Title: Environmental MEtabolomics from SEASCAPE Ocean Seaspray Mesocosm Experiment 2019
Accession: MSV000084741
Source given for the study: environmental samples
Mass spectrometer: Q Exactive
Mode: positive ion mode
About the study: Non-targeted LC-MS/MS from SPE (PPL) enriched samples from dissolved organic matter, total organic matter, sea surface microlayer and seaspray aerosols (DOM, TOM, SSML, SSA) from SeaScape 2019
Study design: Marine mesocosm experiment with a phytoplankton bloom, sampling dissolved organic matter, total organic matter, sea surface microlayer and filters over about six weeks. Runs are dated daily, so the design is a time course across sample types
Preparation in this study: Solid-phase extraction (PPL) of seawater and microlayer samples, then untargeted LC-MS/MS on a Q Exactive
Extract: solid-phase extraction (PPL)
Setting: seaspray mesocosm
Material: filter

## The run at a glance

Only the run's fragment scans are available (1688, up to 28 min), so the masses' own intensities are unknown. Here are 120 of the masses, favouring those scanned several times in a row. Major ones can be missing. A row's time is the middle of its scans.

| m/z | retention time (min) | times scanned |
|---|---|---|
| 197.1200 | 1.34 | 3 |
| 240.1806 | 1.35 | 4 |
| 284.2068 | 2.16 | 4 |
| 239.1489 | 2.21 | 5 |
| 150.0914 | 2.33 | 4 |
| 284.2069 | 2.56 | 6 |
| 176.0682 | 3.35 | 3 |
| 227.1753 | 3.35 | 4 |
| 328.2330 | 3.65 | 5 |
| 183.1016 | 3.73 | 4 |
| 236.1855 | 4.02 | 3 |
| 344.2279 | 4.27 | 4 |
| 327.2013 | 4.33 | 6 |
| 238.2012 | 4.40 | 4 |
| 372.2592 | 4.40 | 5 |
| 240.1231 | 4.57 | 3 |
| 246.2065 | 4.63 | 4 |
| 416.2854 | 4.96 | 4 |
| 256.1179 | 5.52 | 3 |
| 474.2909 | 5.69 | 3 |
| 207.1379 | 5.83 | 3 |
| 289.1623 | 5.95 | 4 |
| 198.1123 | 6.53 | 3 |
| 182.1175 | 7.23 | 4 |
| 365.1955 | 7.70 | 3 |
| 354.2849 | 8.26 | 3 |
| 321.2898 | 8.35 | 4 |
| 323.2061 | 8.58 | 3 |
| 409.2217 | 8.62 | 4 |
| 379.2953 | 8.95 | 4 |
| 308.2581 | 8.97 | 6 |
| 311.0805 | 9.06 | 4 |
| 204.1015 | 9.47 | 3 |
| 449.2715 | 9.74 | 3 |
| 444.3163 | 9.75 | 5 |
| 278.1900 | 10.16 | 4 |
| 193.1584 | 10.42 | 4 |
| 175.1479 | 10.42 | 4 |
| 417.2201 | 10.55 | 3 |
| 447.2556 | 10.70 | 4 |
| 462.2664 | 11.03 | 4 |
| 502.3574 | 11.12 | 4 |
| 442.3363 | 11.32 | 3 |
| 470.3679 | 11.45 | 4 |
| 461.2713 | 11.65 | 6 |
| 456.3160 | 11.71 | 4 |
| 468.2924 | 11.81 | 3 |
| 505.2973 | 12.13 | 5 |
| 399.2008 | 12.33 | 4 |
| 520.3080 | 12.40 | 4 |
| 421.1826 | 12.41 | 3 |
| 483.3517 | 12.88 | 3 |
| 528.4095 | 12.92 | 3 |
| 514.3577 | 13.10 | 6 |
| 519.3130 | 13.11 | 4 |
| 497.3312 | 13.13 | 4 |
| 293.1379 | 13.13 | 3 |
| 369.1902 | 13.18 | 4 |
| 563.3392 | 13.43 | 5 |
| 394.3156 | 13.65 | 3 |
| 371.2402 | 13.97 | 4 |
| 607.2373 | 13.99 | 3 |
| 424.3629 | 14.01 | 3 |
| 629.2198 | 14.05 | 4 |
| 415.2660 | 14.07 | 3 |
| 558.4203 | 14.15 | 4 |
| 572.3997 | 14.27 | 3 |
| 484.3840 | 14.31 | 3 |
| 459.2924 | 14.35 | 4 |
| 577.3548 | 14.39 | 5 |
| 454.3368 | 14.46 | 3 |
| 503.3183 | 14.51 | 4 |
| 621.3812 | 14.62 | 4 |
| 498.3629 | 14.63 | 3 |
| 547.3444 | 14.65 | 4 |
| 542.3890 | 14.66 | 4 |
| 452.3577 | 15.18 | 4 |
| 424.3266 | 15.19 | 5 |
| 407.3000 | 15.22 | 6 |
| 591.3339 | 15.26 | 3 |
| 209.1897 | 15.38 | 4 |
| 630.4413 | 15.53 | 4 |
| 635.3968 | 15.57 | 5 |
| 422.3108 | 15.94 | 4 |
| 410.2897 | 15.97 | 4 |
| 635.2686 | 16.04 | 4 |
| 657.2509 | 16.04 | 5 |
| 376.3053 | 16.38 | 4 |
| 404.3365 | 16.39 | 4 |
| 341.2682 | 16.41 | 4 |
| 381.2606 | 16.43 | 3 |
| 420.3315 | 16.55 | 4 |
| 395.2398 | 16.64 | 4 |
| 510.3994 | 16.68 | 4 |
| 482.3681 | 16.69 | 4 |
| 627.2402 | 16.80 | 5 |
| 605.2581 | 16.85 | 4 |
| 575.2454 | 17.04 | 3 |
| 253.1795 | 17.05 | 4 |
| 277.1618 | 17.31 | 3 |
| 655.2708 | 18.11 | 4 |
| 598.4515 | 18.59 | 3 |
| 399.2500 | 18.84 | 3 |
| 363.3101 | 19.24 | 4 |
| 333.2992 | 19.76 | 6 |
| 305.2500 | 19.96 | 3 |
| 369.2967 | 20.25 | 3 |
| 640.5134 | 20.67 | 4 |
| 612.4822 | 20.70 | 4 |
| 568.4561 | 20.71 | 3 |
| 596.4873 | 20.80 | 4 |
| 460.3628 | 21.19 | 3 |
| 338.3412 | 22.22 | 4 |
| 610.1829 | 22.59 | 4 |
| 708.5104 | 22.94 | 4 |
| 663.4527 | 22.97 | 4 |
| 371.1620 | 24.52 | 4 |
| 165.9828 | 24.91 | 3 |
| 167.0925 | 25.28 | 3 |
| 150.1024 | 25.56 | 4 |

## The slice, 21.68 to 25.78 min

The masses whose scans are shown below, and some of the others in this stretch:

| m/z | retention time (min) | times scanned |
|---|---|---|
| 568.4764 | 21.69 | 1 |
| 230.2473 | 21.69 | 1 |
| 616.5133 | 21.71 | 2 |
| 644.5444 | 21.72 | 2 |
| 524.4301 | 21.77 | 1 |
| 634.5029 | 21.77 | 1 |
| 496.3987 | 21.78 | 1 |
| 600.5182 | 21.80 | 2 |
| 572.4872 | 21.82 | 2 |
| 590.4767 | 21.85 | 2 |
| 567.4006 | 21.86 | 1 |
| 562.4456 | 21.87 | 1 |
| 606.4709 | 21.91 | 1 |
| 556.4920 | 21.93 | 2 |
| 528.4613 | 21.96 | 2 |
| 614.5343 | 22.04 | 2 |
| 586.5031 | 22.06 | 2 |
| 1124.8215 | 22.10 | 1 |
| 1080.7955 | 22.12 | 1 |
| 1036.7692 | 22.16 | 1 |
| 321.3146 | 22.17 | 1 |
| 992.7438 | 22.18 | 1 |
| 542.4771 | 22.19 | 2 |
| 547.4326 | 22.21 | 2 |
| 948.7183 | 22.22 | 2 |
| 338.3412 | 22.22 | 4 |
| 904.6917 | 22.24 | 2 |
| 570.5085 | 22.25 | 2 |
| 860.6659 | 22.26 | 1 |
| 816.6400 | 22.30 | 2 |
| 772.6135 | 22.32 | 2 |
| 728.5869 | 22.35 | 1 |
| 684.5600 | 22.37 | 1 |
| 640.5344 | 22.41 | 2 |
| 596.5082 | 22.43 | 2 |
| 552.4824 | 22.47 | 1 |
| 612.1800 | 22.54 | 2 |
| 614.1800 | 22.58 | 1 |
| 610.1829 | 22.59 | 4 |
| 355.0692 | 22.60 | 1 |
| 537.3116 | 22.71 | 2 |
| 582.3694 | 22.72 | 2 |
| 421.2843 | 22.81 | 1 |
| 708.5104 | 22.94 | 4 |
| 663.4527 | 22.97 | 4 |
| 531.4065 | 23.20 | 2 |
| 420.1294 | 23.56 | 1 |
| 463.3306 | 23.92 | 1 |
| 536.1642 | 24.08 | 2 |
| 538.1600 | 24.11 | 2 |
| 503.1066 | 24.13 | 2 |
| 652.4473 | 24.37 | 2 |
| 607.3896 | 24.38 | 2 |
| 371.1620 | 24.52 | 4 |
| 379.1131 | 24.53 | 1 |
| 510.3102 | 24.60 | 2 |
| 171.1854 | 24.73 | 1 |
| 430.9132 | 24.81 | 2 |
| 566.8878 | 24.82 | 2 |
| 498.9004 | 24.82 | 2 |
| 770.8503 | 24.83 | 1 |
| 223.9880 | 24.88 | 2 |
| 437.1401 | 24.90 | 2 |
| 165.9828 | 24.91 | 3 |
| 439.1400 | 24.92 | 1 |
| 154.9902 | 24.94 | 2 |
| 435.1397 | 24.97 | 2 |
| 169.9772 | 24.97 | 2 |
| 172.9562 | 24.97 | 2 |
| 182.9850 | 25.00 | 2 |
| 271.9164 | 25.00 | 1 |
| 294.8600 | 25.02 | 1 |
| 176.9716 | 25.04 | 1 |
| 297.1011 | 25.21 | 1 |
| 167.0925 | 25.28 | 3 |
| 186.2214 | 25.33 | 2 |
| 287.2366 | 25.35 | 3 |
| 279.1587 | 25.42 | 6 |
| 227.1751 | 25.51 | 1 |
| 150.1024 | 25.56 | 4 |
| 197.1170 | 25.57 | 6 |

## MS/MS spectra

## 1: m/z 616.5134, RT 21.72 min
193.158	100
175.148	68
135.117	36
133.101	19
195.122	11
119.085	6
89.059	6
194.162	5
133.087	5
Ranked ion formulas (unconfirmed): C35H70NO7+, score 0.87. If C35H70NO7+: assigned ions: 195.122 C8H19O5+, 193.158 C13H21O+, 175.148 C13H19+, 135.117 C10H15+, 133.101 C10H13+, 119.085 C9H11+.

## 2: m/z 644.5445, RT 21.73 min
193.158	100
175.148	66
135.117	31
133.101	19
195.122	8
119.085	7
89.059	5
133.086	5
Formula only (level 4): ion C37H74NO7+; adduct uncertain.
Peak assignments: 195.122 = C8H19O5+ | 193.158 = C13H21O+ | 175.148 = C13H19+ | 135.117 = C10H15+ | 133.101 = C10H13+ | 119.085 = C9H11+

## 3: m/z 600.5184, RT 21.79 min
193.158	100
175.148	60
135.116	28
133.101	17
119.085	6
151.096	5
C35H70NO6+ fits the precursor's mass; [M+NH4]+ of C35H66O6. Structure not assigned.
Peak assignments: 193.158 = C13H21O+ | 175.148 = C13H19+ | 151.096 = C6H15O4+ | 135.116 = C10H15+ | 133.101 = C10H13+ | 119.085 = C9H11+

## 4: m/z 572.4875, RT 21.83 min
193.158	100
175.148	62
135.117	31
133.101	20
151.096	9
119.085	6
Tentative composition C33H66NO6+. This ion alone may not settle the call. Estimated probability 0.83.
Peak assignments: 193.158 = C13H21O+ | 175.148 = C13H19+ | 151.096 = C6H15O4+ | 135.117 = C10H15+ | 133.101 = C10H13+ | 119.085 = C9H11+

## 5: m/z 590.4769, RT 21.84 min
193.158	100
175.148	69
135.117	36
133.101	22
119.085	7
Ranked ion formulas (unconfirmed): C36H64NO5+, score 0.87. Top candidate: [M+NH4]+ of C36H60O5. If C36H64NO5+: fragment formulas: 193.158 C13H21O+, 175.148 C13H19+, 135.117 C10H15+, 133.101 C10H13+, 119.085 C9H11+.

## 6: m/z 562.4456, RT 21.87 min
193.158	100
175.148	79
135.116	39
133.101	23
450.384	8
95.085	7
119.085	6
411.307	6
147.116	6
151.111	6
Tentative composition C34H60NO5+. Estimated probability 0.78.
Peak assignments: 193.158 = C13H21O+ | 175.148 = C13H19+ | 151.111 = C10H15O+ | 147.116 = C11H15+ | 135.116 = C10H15+ | 133.101 = C10H13+ | 119.085 = C9H11+ | 95.085 = C7H11+

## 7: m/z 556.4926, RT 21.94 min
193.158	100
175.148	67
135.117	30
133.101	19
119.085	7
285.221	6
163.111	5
C33H66NO5+ fits the precursor's mass; [M+NH4]+ of C33H62O5. Structure not assigned.
Peak assignments: 285.221 = C20H29O+ | 193.158 = C13H21O+ | 175.148 = C13H19+ | 163.111 = C11H15O+ | 135.117 = C10H15+ | 133.101 = C10H13+ | 119.085 = C9H11+

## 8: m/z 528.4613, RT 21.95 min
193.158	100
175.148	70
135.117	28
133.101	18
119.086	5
Tentative composition C31H62NO5+. Estimated probability 0.57.
Peak assignments: 193.158 = C13H21O+ | 175.148 = C13H19+ | 135.117 = C10H15+ | 133.101 = C10H13+ | 119.086 = C9H11+

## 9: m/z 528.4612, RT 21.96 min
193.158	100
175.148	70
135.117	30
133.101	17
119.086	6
Tentative composition C31H62NO5+. Estimated probability 0.57.
Peak assignments: 193.158 = C13H21O+ | 175.148 = C13H19+ | 135.117 = C10H15+ | 133.101 = C10H13+ | 119.086 = C9H11+

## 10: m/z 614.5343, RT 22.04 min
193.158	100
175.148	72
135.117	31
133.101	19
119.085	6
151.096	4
Tentative composition C36H72NO6+. Estimated probability 0.58.
Peak assignments: 193.158 = C13H21O+ | 175.148 = C13H19+ | 151.096 = C6H15O4+ | 135.117 = C10H15+ | 133.101 = C10H13+ | 119.085 = C9H11+

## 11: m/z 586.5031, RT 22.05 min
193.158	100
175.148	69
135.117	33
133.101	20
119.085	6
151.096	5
Tentative composition C34H68NO6+. Estimated probability 0.51.
Peak assignments: 193.158 = C13H21O+ | 175.148 = C13H19+ | 151.096 = C6H15O4+ | 135.117 = C10H15+ | 133.101 = C10H13+ | 119.085 = C9H11+

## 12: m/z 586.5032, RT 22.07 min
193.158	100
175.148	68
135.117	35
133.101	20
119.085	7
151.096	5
Tentative composition C34H68NO6+. Estimated probability 0.51.
Peak assignments: 193.158 = C13H21O+ | 175.148 = C13H19+ | 151.096 = C6H15O4+ | 135.117 = C10H15+ | 133.101 = C10H13+ | 119.085 = C9H11+

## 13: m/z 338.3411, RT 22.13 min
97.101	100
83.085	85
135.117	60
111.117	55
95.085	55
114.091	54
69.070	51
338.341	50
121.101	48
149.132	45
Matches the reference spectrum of FA 22:1 amide: C22H43NO, ion [M+H]+. Double-bond position and branching are not determined. (fatty acid amide).
Peak assignments: 338.341 = C22H44NO+ precursor | 149.132 = C11H17+ | 135.117 = C10H15+ | 121.101 = C9H13+ | 114.091 = C6H12NO+ | 111.117 = C8H15+ | 97.101 = C7H13+ | 95.085 = C7H11+ | 83.085 = C6H11+ | 69.070 = C5H9+

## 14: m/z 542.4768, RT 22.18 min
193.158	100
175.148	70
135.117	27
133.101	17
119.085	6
C32H64NO5+ fits the precursor's mass; [M+NH4]+ of C32H60O5. Structure not assigned.
Peak assignments: 193.158 = C13H21O+ | 175.148 = C13H19+ | 135.117 = C10H15+ | 133.101 = C10H13+ | 119.085 = C9H11+

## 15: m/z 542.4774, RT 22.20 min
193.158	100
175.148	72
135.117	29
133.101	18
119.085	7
Ranked ion formulas (unconfirmed): C32H64NO5+, score 0.83. Top candidate: [M+NH4]+ of C32H60O5. If C32H64NO5+: assigned ions: 193.158 C13H21O+, 175.148 C13H19+, 135.117 C10H15+, 133.101 C10H13+, 119.085 C9H11+.

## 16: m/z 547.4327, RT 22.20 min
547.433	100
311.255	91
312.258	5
Elutes with scan 14, and together they fit one molecule, C32H60O5, as [M+NH4]+ there and [M+Na]+ here. The ion is then C32H60NaO5+.
Peak assignments: 547.433 = C32H60NaO5+ precursor | 311.255 = C17H36NaO3+

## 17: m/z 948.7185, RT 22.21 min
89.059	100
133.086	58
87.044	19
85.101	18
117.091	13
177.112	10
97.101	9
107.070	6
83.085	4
C48H102NO16+; most likely C48H98O16 as [M+NH4]+. No structure assigned. Estimated probability 0.88.
Peak assignments: 177.112 = C8H17O4+ | 133.086 = C6H13O3+ | 117.091 = C6H13O2+ | 107.070 = C4H11O3+ | 97.101 = C7H13+ | 89.059 = C4H9O2+ | 87.044 = C4H7O2+ | 85.101 = C6H13+ | 83.085 = C6H11+
Ranked candidates for C48H98O16 [M+NH4]+: CCCCCCCCCCCCCCCCCCOCCOCCOCCOCCOCCOCCOCCOCCOCCOCCOCCOCCOCCOCCOCCO: 48% | other: 52%

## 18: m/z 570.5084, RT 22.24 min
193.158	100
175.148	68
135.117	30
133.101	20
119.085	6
Formula C34H64O5 ([M+NH4]+), rings plus double bonds: 3. No structure assigned.
Peak assignments: 193.158 = C13H21O+ | 175.148 = C13H19+ | 135.117 = C10H15+ | 133.101 = C10H13+ | 119.085 = C9H11+

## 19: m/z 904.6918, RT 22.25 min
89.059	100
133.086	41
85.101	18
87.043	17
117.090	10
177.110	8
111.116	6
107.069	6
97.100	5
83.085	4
C46H98NO15+; most likely C46H94O15 as [M+NH4]+. No structure assigned. Estimated probability 0.86. Class: Organooxygen compounds.
Peak assignments: 133.086 = C6H13O3+ | 117.090 = C6H13O2+ | 111.116 = C8H15+ | 107.069 = C4H11O3+ | 97.100 = C7H13+ | 89.059 = C4H9O2+ | 87.043 = C4H7O2+ | 85.101 = C6H13+ | 83.085 = C6H11+
Ranked candidates for C46H94O15 [M+NH4]+: CCCCCCCCCCCCCCCCCCOCCOCCOCCOCCOCCOCCOCCOCCOCCOCCOCCOCCOCCOCCO: 48% | other: 52%

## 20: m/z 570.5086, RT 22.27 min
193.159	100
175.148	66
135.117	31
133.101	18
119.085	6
Ion C34H68NO5+; neutral C34H64O5, RDBE 3; structure open.
Peak assignments: 193.159 = C13H21O+ | 175.148 = C13H19+ | 135.117 = C10H15+ | 133.101 = C10H13+ | 119.085 = C9H11+

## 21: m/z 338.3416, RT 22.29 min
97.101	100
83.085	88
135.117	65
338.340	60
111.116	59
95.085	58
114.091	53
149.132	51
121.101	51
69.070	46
FA 22:1 amide, C22H43NO, [M+H]+ (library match). The chain is known only by its carbons and double bonds. Compound class: fatty acid amide.
Peak assignments: 338.340 = C22H44NO+ precursor | 149.132 = C11H17+ | 135.117 = C10H15+ | 121.101 = C9H13+ | 114.091 = C6H12NO+ | 111.116 = C8H15+ | 97.101 = C7H13+ | 95.085 = C7H11+ | 83.085 = C6H11+ | 69.070 = C5H9+

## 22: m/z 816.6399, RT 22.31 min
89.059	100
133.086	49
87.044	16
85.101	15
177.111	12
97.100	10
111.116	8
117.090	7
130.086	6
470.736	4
C42H90NO13+; most likely C42H86O13 as [M+NH4]+. No structure assigned. Estimated probability 0.93. Class: Organooxygen compounds.
Peak assignments: 177.111 = C8H17O4+ | 133.086 = C6H13O3+ | 117.090 = C6H13O2+ | 111.116 = C8H15+ | 97.100 = C7H13+ | 89.059 = C4H9O2+ | 87.044 = C4H7O2+ | 85.101 = C6H13+
Ranked candidates for C42H86O13 [M+NH4]+: CCCCCCCCCCCCCCCCCCOCCOCCOCCOCCOCCOCCOCCOCCOCCOCCOCCOCCO: 49% | other: 51%

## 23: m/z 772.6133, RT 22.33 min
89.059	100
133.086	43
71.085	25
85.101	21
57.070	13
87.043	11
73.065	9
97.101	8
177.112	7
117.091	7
Tentatively CCCCCCCCCCCCCCCCCCOCCOCCOCCOCCOCCOCCOCCOCCOCCOCCOCCO or a related isomer (C40H82O12, [M+NH4]+). Estimated probability 0.57. Class: Organooxygen compounds.
Peak assignments: 177.112 = C8H17O4+ | 133.086 = C6H13O3+ | 117.091 = C6H13O2+ | 97.101 = C7H13+ | 89.059 = C4H9O2+ | 87.043 = C4H7O2+ | 85.101 = C6H13+ | 73.065 = C4H9O+ | 71.085 = C5H11+ | 57.070 = C4H9+

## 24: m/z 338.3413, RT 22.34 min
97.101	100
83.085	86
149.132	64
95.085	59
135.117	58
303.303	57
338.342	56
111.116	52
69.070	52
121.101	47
C22H44NO+; most likely C22H43NO as [M+H]+. No structure assigned. Estimated probability 0.96. Class: Fatty Acyls.
Peak assignments: 338.342 = C22H44NO+ precursor | 303.303 = C22H39+ (H2O + NH3 lost) | 149.132 = C11H17+ | 135.117 = C10H15+ | 121.101 = C9H13+ | 111.116 = C8H15+ | 97.101 = C7H13+ | 95.085 = C7H11+ | 83.085 = C6H11+ | 69.070 = C5H9+

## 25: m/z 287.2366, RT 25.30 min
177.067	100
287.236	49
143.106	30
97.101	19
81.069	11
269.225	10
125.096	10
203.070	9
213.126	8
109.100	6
C20H31O+; most likely C20H30O as [M+H]+. No structure assigned. Some main peaks are unassigned, so the spectrum may be mixed.

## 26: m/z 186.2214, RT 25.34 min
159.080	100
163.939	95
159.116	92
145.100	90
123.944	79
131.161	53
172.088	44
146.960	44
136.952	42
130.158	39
Composition C12H28N+; not identified further. Some main peaks are unassigned, so the spectrum may be mixed.

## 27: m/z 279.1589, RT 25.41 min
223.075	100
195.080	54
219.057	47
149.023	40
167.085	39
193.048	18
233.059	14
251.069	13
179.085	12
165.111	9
Composition C16H23O4+; not identified further.

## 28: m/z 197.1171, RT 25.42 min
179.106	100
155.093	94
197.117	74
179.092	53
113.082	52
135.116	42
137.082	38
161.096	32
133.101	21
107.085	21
Likely Loliolide, CC1(C)CC(O)CC2(C)OC(=O)C=C12 (C11H16O3, [M+H]+).

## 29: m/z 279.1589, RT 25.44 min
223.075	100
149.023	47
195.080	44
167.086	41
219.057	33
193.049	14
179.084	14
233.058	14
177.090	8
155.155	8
Composition C16H23O4+; not identified further.

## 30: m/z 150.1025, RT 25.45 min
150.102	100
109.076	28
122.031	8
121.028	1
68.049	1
Composition C8H12N3+; not identified further. This scan alone may not settle the call. Estimated probability 0.97.
Peak assignments: 150.102 = C8H12N3+ precursor | 109.076 = C6H9N2+ (C2H3N lost) | 68.049 = C4H6N+ (C4H6N2 lost)

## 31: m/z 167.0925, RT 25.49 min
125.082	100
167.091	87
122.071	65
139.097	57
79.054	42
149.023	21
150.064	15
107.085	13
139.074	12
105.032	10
Ranked ion formulas (unconfirmed): C7H11N4O+, score 0.90. If C7H11N4O+: fragment formulas: 139.097 C6H11N4+, 125.082 C5H9N4+, 122.071 C6H8N3+. Losses from the precursor: CO to 139.097, C2H2O to 125.082, CH3NO to 122.071.

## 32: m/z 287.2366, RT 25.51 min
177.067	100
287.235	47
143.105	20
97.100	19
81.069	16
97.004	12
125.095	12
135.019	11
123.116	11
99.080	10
Tentative composition C20H31O+. Some main peaks are unassigned, so the spectrum may be mixed.

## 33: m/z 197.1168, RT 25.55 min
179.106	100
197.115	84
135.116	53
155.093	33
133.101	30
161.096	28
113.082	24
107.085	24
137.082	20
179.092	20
Likely Loliolide, CC1(C)CC(O)CC2(C)OC(=O)C=C12 (C11H16O3, [M+H]+). This scan alone may not settle the call. Estimated probability 0.83.
Peak assignments: 197.115 = C11H17O3+ precursor | 179.106 = C11H15O2+ (H2O lost) | 161.096 = C11H13O+ (2 H2O lost) | 135.116 = C10H15+ (CH2O3 lost) | 133.101 = C10H13+ (CH2O2 + H2O lost) | 107.085 = C8H11+ (C3H6O3 lost)
Ranked candidates for C11H16O3 [M+H]+: Loliolide, CC1(C)CC(O)CC2(C)OC(=O)C=C12: 83% | other: 17%

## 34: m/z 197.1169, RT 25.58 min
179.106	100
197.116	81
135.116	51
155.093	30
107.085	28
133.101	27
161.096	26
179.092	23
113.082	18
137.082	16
Likely Loliolide, CC1(C)CC(O)CC2(C)OC(=O)C=C12 (C11H16O3, [M+H]+). Estimated probability 0.77.
Peak assignments: 197.116 = C11H17O3+ precursor | 179.106 = C11H15O2+ (H2O lost) | 161.096 = C11H13O+ (2 H2O lost) | 135.116 = C10H15+ (CH2O3 lost) | 133.101 = C10H13+ (CH2O2 + H2O lost) | 107.085 = C8H11+ (C3H6O3 lost)
Ranked candidates for C11H16O3 [M+H]+: Loliolide, CC1(C)CC(O)CC2(C)OC(=O)C=C12: 77% | other: 23%

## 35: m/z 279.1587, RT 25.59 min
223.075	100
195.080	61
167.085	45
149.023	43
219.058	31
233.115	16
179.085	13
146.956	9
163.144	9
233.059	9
Composition C16H23O4+; not identified further. Estimated probability 1.00. Class: Benzene and substituted derivatives.
Peak assignments: 195.080 = C14H11O+ | 179.085 = C14H11+ | 167.085 = C13H11+ | 149.023 = C8H5O3+

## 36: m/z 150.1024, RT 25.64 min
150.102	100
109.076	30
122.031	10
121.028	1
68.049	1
Composition C8H12N3+; not identified further. This scan alone may not settle the call. Estimated probability 0.97.
Peak assignments: 150.102 = C8H12N3+ precursor | 109.076 = C6H9N2+ (C2H3N lost) | 68.049 = C4H6N+ (C4H6N2 lost)

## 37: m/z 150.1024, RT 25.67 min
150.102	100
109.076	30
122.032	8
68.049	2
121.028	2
Composition C8H12N3+; not identified further. This scan alone may not settle the call. Estimated probability 0.97.
Peak assignments: 150.102 = C8H12N3+ precursor | 109.076 = C6H9N2+ (C2H3N lost) | 68.049 = C4H6N+ (C4H6N2 lost)

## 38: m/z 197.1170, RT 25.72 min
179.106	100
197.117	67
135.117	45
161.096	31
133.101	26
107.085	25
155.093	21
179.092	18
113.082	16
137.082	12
Tentatively Loliolide, CC1(C)CC(O)CC2(C)OC(=O)C=C12 (C11H16O3, [M+H]+). Estimated probability 0.60.
Peak assignments: 197.117 = C11H17O3+ precursor | 179.106 = C11H15O2+ (H2O lost) | 161.096 = C11H13O+ (2 H2O lost) | 135.117 = C10H15+ (CH2O3 lost) | 133.101 = C10H13+ (CH2O2 + H2O lost) | 107.085 = C8H11+ (C3H6O3 lost)
Ranked candidates for C11H16O3 [M+H]+: Loliolide, CC1(C)CC(O)CC2(C)OC(=O)C=C12: 60% | other: 40%

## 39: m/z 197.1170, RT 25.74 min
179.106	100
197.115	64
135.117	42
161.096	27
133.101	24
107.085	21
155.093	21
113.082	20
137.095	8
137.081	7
Tentatively Loliolide, CC1(C)CC(O)CC2(C)OC(=O)C=C12 (C11H16O3, [M+H]+). Estimated probability 0.60.
Peak assignments: 197.115 = C11H17O3+ precursor | 179.106 = C11H15O2+ (H2O lost) | 161.096 = C11H13O+ (2 H2O lost) | 137.095 = C9H13O+ (C2H4O2 lost) | 135.117 = C10H15+ (CH2O3 lost) | 133.101 = C10H13+ (CH2O2 + H2O lost) | 107.085 = C8H11+ (C3H6O3 lost)
Ranked candidates for C11H16O3 [M+H]+: Loliolide, CC1(C)CC(O)CC2(C)OC(=O)C=C12: 60% | other: 40%

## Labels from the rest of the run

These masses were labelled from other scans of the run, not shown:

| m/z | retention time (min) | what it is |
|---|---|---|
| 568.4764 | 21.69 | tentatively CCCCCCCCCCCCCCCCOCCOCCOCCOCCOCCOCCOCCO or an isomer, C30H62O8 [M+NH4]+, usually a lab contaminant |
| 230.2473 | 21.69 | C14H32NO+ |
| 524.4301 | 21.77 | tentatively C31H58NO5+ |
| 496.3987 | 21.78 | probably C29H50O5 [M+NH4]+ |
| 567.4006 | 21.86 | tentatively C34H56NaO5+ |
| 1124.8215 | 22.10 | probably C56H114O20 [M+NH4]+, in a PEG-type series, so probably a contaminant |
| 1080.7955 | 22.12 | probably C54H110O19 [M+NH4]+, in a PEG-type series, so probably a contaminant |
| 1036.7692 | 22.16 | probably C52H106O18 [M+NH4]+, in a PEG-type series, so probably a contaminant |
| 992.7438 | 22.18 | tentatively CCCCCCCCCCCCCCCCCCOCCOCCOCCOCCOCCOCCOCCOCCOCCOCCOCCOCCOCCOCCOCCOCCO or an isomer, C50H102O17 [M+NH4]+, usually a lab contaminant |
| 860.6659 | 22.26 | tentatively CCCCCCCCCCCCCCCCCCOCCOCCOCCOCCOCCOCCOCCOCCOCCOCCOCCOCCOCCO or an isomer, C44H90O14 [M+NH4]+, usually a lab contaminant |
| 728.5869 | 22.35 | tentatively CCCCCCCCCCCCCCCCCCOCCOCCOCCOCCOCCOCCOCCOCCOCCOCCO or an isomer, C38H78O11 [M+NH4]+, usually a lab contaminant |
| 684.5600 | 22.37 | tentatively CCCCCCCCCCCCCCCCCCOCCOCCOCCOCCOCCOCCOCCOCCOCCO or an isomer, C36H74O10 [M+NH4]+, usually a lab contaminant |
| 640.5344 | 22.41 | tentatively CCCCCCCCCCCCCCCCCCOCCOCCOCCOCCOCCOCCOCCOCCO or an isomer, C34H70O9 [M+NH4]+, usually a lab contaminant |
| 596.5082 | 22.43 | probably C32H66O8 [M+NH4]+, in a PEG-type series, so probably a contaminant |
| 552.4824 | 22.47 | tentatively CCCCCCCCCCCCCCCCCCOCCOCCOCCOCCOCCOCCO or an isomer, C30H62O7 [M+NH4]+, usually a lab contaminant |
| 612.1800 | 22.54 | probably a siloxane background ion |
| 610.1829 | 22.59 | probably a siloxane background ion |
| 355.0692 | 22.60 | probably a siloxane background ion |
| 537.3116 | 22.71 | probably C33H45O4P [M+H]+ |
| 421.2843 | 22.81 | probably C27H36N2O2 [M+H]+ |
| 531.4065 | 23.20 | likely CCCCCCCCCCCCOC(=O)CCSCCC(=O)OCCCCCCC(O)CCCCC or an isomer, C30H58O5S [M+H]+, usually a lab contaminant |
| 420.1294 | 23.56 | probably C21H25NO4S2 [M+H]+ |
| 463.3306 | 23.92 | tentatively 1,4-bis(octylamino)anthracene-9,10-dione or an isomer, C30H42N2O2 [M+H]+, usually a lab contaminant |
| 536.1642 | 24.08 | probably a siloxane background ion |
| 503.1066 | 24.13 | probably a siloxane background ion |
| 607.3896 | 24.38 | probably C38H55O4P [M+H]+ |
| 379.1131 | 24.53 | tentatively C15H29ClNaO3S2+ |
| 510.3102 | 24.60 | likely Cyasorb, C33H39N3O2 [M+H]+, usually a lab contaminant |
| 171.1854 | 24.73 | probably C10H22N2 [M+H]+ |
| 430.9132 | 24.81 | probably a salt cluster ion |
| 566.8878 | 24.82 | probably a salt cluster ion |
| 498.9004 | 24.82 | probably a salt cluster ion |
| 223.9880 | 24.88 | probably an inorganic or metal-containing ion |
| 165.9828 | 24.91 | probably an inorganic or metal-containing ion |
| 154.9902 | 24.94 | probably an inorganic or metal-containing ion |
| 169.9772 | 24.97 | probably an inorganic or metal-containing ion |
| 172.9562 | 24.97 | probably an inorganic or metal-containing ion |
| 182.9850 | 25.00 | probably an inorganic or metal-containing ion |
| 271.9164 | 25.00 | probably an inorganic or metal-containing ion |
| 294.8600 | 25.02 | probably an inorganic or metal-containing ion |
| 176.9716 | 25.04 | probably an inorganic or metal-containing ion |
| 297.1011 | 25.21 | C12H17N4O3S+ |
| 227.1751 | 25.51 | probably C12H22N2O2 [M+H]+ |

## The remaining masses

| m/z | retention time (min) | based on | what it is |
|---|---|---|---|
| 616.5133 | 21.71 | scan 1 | unassigned |
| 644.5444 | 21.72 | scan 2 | C37H74NO7+ |
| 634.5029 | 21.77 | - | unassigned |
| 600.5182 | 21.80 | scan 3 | probably C35H66O6 [M+NH4]+ |
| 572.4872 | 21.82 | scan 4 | tentatively C33H66NO6+ |
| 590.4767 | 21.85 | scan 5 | unassigned |
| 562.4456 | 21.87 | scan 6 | tentatively C34H60NO5+ |
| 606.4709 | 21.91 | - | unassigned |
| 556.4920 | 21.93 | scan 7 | probably C33H62O5 [M+NH4]+ |
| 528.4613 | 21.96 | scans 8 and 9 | tentatively C31H62NO5+ |
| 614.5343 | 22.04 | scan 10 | tentatively C36H72NO6+ |
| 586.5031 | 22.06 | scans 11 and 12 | tentatively C34H68NO6+ |
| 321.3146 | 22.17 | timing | probably [M+H-NH3]+ of the molecule that gives 338.3412 (putatively FA 22:1 amide), usually a lab contaminant |
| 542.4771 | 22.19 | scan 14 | probably C32H60O5 [M+NH4]+ |
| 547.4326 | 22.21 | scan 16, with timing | probably [M+Na]+ of the molecule that gives 542.4771 (C32H60O5) |
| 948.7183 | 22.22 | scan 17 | probably C48H98O16 [M+NH4]+, in a PEG-type series, so probably a contaminant |
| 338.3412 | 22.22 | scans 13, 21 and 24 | putatively FA 22:1 amide, C22H43NO [M+H]+, usually a lab contaminant |
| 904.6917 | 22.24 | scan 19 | probably C46H94O15 [M+NH4]+, in a PEG-type series, so probably a contaminant |
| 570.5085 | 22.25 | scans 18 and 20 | probably C34H64O5 [M+NH4]+ |
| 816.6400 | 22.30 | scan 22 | probably C42H86O13 [M+NH4]+, in a PEG-type series, so probably a contaminant |
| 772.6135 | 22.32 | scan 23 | tentatively CCCCCCCCCCCCCCCCCCOCCOCCOCCOCCOCCOCCOCCOCCOCCOCCOCCO or an isomer, C40H82O12 [M+NH4]+, usually a lab contaminant |
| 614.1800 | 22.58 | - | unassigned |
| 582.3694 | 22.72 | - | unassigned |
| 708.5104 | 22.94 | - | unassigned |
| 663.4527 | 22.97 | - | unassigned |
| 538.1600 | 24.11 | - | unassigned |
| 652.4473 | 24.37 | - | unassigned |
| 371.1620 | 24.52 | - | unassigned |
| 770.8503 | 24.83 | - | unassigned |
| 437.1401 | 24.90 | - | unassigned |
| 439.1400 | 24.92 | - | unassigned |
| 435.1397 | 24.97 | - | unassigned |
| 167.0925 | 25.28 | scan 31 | unassigned |
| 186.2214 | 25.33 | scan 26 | probably C12H28N+ (the spectrum may be mixed) |
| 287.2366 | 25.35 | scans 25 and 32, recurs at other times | probably C20H30O [M+H]+ (the spectrum may be mixed) (perhaps background, or a peak's tail) |
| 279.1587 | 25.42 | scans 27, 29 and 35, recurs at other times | probably C16H23O4+ (perhaps background, or a peak's tail) |
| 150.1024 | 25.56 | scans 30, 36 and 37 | probably C8H12N3+ |
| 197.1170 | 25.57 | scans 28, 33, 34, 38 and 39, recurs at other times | likely Loliolide, C11H16O3 [M+H]+ (perhaps background, or a peak's tail) |

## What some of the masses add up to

- At 22.19 min, 2 masses probably come from one molecule, C32H60O5: 542.4771 [M+NH4]+ and 547.4326 [M+Na]+.
- At 22.22 min, 2 masses probably come from one molecule, putatively FA 22:1 amide (C22H43NO), usually a lab contaminant: 338.3412 [M+H]+ and 321.3146 [M+H-NH3]+.